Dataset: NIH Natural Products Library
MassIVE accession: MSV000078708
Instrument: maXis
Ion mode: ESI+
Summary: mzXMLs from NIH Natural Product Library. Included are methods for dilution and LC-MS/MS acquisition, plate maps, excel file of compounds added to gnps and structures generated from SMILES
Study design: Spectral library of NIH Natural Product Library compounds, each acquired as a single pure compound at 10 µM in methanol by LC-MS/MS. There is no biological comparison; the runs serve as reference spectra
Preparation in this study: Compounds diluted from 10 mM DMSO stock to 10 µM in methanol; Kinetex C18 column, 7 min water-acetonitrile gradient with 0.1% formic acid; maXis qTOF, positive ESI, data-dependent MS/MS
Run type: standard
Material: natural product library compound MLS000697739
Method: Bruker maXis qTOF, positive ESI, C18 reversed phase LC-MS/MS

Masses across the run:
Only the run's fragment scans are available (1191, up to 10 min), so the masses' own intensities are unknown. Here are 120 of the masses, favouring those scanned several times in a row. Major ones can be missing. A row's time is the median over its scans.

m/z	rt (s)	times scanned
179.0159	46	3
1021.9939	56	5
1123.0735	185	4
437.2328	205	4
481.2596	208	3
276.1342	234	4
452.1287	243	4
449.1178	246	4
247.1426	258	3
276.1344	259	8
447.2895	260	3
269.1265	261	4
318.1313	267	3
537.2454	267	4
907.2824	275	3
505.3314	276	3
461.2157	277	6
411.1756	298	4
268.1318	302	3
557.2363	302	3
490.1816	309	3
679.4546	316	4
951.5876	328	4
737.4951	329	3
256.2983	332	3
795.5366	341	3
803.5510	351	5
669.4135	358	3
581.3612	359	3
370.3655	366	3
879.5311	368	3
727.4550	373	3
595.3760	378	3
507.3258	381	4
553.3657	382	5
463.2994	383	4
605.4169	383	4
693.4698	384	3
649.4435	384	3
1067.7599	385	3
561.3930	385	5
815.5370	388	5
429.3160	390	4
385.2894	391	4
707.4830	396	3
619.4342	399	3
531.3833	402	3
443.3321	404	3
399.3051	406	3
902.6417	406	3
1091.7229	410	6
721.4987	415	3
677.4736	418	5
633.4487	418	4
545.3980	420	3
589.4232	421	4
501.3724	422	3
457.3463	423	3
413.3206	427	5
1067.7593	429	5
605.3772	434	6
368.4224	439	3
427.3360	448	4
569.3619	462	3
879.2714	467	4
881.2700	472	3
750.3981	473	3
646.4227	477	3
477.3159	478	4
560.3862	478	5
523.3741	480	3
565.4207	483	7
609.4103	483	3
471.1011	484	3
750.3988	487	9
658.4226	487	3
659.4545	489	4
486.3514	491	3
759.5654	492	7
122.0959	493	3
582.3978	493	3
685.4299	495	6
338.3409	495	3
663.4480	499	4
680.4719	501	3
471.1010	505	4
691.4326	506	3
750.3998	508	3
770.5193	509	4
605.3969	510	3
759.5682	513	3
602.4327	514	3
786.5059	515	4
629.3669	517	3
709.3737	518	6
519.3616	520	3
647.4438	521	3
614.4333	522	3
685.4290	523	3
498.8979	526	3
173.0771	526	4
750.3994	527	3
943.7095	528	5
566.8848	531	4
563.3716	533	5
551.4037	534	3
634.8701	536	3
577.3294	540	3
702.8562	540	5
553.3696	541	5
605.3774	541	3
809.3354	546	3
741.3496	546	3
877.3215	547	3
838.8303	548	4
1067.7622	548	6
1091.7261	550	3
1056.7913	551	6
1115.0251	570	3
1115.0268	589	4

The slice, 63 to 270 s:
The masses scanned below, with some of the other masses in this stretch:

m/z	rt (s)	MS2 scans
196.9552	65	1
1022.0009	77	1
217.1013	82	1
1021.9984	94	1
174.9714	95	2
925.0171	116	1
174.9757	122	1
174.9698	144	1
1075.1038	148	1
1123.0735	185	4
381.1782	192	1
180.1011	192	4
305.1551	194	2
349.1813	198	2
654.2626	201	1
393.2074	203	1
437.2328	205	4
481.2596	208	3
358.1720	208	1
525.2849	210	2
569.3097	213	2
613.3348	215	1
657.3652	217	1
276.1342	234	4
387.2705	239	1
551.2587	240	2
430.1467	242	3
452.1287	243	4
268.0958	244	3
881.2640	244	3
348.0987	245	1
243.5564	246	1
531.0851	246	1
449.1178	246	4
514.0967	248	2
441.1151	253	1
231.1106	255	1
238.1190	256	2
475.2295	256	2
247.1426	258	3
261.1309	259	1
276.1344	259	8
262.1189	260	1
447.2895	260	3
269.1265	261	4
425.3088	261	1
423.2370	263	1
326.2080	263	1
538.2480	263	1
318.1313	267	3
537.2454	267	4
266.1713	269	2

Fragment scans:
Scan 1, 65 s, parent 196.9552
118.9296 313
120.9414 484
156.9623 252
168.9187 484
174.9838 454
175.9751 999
Ion formula probably C2H6NaO5S2+. This ion alone may not settle the call. Much of the strong signal is not assigned to this ion.

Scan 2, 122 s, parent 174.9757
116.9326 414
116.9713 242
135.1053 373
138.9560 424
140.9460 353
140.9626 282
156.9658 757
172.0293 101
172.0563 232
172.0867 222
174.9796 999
Mass differences fit H2O to 156.9658, 2 H2O to 138.9560.

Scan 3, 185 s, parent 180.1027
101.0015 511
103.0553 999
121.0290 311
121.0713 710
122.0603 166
Ion formula probably C10H14NO2+. Confidence 0.52.
Assigned peaks:
- 122.0603: C7H8NO+ (loss of C3H6O)
- 121.0290: C7H5O2+ (loss of C3H9N)
- 103.0553: C8H7+ (loss of C2H7NO2)

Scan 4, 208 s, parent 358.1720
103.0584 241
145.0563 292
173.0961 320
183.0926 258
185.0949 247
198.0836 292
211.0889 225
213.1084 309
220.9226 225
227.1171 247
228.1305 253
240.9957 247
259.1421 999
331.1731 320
Ion C19H24N3O4+, likely [M+H]+ of C19H23N3O4; structure open. A better scan would help confirm this. Confidence 0.70.
Assigned peaks:
- 259.1421: C15H19N2O2+ (loss of C4H5NO2)
- 227.1171: C14H15N2O+
- 211.0889: C13H11N2O+
- 183.0926: C12H11N2+
- 173.0961: C12H13O+
Candidates for C19H23N3O4 [M+H]+, with the chance of each:
- 24% DX-52-1, COc1cccc2c1C(CO)N1C(C#N)C3CC(C(=O)O)C(C1C2)N3C
- 6% COc1ccc(C)c2c1C(CO)N1C(C#N)C3CC(C(=O)O)C(N3)C1C2
- 70% none of these

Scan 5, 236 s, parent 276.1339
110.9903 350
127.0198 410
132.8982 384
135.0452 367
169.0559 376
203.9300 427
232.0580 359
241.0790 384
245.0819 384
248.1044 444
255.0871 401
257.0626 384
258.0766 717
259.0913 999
Mass differences fit C2H4 to 248.1044.

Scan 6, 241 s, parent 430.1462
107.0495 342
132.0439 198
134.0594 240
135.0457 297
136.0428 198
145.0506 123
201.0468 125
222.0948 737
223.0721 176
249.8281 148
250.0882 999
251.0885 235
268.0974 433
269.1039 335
Composition C22H24NO8+; not identified further. Confidence 0.97.
Assigned peaks:
- 269.1039: C13H17O6+
- 268.0974: C16H14NO3+
- 251.0885: C20H11+
- 250.0882: C16H12NO2+
- 145.0506: C6H9O4+
- 135.0457: C8H7O2+
- 134.0594: C8H8NO+
- 132.0439: C8H6NO+
- 107.0495: C7H7O+

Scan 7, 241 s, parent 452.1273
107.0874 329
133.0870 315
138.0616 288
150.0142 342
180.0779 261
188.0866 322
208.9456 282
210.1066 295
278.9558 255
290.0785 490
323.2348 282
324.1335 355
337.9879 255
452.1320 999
Composition C22H23NNaO8+; not identified further. This ion alone may not settle the call. Confidence 0.95.
Assigned peaks:
- 452.1320: precursor
- 290.0785: C16H13NNaO3+
- 180.0779: C11H11NNa+
- 133.0870: C6H13O3+
- 107.0874: C8H11+

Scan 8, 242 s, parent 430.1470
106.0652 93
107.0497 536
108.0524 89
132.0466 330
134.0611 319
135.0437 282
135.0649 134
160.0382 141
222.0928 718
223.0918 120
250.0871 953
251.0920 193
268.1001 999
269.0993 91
C22H23NO8, seen as [M+H]+. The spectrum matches Acuminaminoside, Nc1oc2ccccc2c1C(=O)Cc1ccccc1OC1OC(CO)C(O)C(O)C1O (MSI level 2). Stereochemistry is not determined. Belongs to Organic oxygen compounds / Organooxygen compounds.
Assigned peaks:
- 269.0993: C20H13O+
- 268.1001: C16H14NO3+
- 250.0871: C16H12NO2+
- 222.0928: C15H12NO+
- 160.0382: C9H6NO2+
- 135.0437: C8H7O2+
- 134.0611: C8H8NO+
- 132.0466: C8H6NO+
- 107.0497: C7H7O+
- 106.0652: C7H8N+

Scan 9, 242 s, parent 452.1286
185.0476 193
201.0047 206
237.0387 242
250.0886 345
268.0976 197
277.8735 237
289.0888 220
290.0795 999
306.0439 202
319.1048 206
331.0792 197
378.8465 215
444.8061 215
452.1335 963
Comes out with scan 8, and the two masses fit one molecule, C22H23NO8, as [M+H]+ there and [M+Na]+ here. Tentatively Acuminaminoside, Nc1oc2ccccc2c1C(=O)Cc1ccccc1OC1OC(CO)C(O)C(O)C1O or a related isomer (C22H23NO8, [M+Na]+). Confidence 0.53. Likely class: Organooxygen compounds. This ion alone may not settle the call.
Assigned peaks:
- 452.1335: precursor
- 290.0795: C16H13NNaO3+
- 201.0047: C7H5O7+

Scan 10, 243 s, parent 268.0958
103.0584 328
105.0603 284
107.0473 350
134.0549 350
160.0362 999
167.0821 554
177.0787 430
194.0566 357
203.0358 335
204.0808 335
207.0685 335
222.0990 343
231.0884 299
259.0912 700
Composition C16H14NO3+; not identified further. A better scan would help confirm this. Much of the strong signal is not assigned to this ion.

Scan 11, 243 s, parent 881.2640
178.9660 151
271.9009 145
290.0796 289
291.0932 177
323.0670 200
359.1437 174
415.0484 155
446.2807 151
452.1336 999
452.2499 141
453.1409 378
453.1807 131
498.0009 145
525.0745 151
Comes out with scan 8, and the two masses fit one molecule, C22H23NO8, as [M+H]+ there and [2M+Na]+ here. That would make the ion C44H46N2NaO16+.

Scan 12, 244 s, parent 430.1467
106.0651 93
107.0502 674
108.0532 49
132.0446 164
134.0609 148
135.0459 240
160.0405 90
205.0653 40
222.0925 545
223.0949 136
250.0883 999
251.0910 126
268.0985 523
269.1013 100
Level 2: Acuminaminoside | C22H23NO8 | [M+H]+ | Nc1oc2ccccc2c1C(=O)Cc1ccccc1OC1OC(CO)C(O)C(O)C1O No standard was run, so an isomer is possible. (Organic oxygen compounds / Organooxygen compounds).
Assigned peaks:
- 268.0985: C16H14NO3+
- 250.0883: C16H12NO2+
- 222.0925: C15H12NO+
- 205.0653: C15H9O+
- 160.0405: C9H6NO2+
- 135.0459: C8H7O2+
- 134.0609: C8H8NO+
- 132.0446: C8H6NO+
- 107.0502: C7H7O+
- 106.0651: C7H8N+

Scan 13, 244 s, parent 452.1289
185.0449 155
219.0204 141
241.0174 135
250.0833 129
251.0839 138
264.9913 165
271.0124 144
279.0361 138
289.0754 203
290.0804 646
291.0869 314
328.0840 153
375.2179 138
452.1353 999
Appears at about the same time as scan 8, and together they fit one molecule, C22H23NO8, as [M+H]+ there and [M+Na]+ here. Tentatively Acuminaminoside, Nc1oc2ccccc2c1C(=O)Cc1ccccc1OC1OC(CO)C(O)C(O)C1O or a related isomer (C22H23NO8, [M+Na]+). Confidence 0.53. Likely class: Organooxygen compounds. This ion alone may not settle the call.
Assigned peaks:
- 452.1353: precursor
- 290.0804: C16H13NNaO3+
- 250.0833: C14H13NNaO2+
- 185.0449: C8H9O5+

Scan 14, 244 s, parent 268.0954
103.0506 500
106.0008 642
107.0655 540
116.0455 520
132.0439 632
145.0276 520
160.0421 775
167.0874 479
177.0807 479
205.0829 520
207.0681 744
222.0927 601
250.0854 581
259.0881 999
Composition C16H14NO3+; not identified further. A better scan would help confirm this. Much of the strong signal is not assigned to this ion.

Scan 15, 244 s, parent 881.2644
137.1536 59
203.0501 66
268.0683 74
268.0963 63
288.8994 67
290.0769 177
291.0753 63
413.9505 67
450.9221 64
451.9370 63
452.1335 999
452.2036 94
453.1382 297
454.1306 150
Appears at about the same time as scan 8, and the two masses fit one molecule, C22H23NO8, as [M+H]+ there and [2M+Na]+ here. So this ion is probably C44H46N2NaO16+.
Assigned peaks:
- 268.0683: C8H14NO9+

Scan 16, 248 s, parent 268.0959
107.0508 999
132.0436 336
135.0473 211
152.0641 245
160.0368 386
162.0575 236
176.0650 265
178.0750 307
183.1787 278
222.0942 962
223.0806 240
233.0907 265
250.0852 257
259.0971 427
Ion C16H14NO3+, likely [M+H]+ of C16H13NO3; structure open. Much of the strong signal is not assigned to this ion.

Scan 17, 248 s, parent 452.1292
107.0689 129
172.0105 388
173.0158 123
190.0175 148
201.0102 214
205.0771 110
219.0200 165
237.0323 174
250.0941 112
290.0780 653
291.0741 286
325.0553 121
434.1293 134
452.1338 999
Appears at about the same time as scan 8, and together they fit one molecule, C22H23NO8, as [M+H]+ there and [M+Na]+ here. That would make the ion C22H23NNaO8+.
Assigned peaks:
- 452.1338: precursor
- 290.0780: C16H13NNaO3+
- 250.0941: C9H16NO7+
- 172.0105: C2H6NO8+
- 107.0689: C4H11O3+

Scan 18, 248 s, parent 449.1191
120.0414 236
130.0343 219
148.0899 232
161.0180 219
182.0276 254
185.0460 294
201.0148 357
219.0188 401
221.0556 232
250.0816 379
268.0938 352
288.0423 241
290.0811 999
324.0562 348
Unknown.

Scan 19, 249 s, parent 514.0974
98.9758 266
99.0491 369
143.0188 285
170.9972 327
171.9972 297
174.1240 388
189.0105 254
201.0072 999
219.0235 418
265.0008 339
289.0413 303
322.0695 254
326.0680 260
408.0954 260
Candidate ion formulas, none certain: C16H26N3O12P2+, score 0.27.

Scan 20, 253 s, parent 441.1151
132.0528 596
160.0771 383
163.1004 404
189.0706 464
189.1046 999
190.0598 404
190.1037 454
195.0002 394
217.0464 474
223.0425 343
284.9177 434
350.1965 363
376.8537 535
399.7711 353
Ion formula probably C23H22ClN2O5+. A better scan would help confirm this.

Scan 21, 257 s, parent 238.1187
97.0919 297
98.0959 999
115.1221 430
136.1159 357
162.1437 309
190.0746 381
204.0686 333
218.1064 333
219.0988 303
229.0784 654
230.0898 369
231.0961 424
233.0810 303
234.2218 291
Fragments with one fitting formula: 115.1221 C6H15N2+, 98.0959 C6H12N+.

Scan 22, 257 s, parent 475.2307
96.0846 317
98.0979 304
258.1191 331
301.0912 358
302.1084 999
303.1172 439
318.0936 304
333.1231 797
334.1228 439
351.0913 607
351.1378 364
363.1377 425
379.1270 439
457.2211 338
Mass differences fit H2O to 457.2211. Fragments with one fitting formula: 98.0979 C6H12N+.

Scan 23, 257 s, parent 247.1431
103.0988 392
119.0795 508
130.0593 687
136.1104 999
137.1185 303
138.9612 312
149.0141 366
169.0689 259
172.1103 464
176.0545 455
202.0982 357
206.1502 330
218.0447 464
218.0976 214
Mass differences fit C2H5NO2 to 172.1103. Fragments with one fitting formula: 103.0988 C3H11N4+.

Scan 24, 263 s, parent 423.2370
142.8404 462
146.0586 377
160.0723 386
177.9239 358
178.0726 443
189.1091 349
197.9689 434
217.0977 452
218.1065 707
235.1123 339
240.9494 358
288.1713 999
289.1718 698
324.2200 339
Tentatively Cc1cccc(NC(=O)C(NC(=O)N2CC3CC(C2)c2cccc(=O)n2C3)C(C)C)c1 or a related isomer (C24H30N4O3, [M+H]+). Confidence 0.61.
Assigned peaks:
- 289.1718: C20H21N2+
- 288.1713: C16H22N3O2+
- 235.1123: C17H15O+
- 217.0977: C12H13N2O2+
- 160.0723: C5H10N3O3+
Candidates for C24H30N4O3 [M+H]+, with the chance of each:
- 9% Cc1cccc(NC(=O)C(NC(=O)N2CC3CC(C2)c2cccc(=O)n2C3)C(C)C)c1
- 8% Cc1ccc(NC(=O)C(NC(=O)N2CC3CC(C2)c2cccc(=O)n2C3)C(C)C)cc1
- 83% none of these

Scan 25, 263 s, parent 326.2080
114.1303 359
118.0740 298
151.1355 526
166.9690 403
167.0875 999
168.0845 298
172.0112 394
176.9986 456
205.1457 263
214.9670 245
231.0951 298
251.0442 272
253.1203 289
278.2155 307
Composition C21H28NO2+; not identified further. A better scan would help confirm this. Much of the strong signal is not assigned to this ion.

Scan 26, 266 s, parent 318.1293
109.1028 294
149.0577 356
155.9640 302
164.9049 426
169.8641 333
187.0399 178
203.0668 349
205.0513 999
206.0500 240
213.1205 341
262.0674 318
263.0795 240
Mass differences fit C4H8 to 262.0674. Fragments with one fitting formula: 109.1028 C8H13+.

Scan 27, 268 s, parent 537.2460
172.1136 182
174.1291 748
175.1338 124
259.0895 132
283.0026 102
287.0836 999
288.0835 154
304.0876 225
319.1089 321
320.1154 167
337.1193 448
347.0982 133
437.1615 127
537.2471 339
Candidate ion formulas, none certain: C25H38N4O7P+, score 0.19.

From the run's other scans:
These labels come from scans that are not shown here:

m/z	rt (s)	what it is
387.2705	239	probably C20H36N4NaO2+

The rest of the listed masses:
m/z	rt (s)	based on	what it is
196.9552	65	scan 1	tentatively C2H6NaO5S2+ (the spectrum may be mixed)
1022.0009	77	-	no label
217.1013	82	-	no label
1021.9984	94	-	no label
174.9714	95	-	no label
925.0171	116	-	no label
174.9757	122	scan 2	no label
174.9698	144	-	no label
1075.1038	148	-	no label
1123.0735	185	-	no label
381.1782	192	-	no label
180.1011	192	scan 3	tentatively C10H14NO2+
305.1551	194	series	probably an ethoxylated polymer, in a series 44.026 Da apart in neutral mass
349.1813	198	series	probably an ethoxylated polymer, in a series 44.026 Da apart in neutral mass
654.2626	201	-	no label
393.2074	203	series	probably an ethoxylated polymer, in a series 44.026 Da apart in neutral mass
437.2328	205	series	probably an ethoxylated polymer, in a series 44.026 Da apart in neutral mass
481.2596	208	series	probably an ethoxylated polymer, in a series 44.026 Da apart in neutral mass
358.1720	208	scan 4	probably C19H23N3O4 [M+H]+
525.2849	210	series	probably an ethoxylated polymer, in a series 44.026 Da apart in neutral mass
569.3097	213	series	probably an ethoxylated polymer, in a series 44.026 Da apart in neutral mass
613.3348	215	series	probably an ethoxylated polymer, in a series 44.026 Da apart in neutral mass
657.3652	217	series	probably an ethoxylated polymer, in a series 44.026 Da apart in neutral mass
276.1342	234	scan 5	no label
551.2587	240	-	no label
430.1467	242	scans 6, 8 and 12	putatively Acuminaminoside or an isomer, C22H23NO8 [M+H]+
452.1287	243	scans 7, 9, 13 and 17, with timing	probably [M+Na]+ of the molecule that gives 430.1467 (putatively Acuminaminoside or an isomer)
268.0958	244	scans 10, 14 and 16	probably C16H13NO3 [M+H]+ (the spectrum may be mixed)
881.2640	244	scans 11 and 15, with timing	probably [2M+Na]+ of the molecule that gives 430.1467 (putatively Acuminaminoside or an isomer)
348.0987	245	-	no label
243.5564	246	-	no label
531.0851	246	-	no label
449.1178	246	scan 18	no label
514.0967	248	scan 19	no label
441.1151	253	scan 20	tentatively C23H22ClN2O5+
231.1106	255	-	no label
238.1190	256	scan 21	no label
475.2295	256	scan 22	no label
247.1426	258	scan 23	no label
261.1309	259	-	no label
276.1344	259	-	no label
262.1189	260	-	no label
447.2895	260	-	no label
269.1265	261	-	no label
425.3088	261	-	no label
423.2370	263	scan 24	tentatively Cc1cccc(NC(=O)C(NC(=O)N2CC3CC(C2)c2cccc(=O)n2C3)C(C)C)c1 or an isomer, C24H30N4O3 [M+H]+
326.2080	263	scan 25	probably C21H28NO2+ (the spectrum may be mixed)
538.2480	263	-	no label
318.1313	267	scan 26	no label
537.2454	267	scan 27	no label
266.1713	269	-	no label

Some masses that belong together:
- At 242 s, 3 masses probably come from one molecule, putatively Acuminaminoside or an isomer (C22H23NO8): 430.1467 [M+H]+, 452.1287 [M+Na]+ and 881.2640 [2M+Na]+.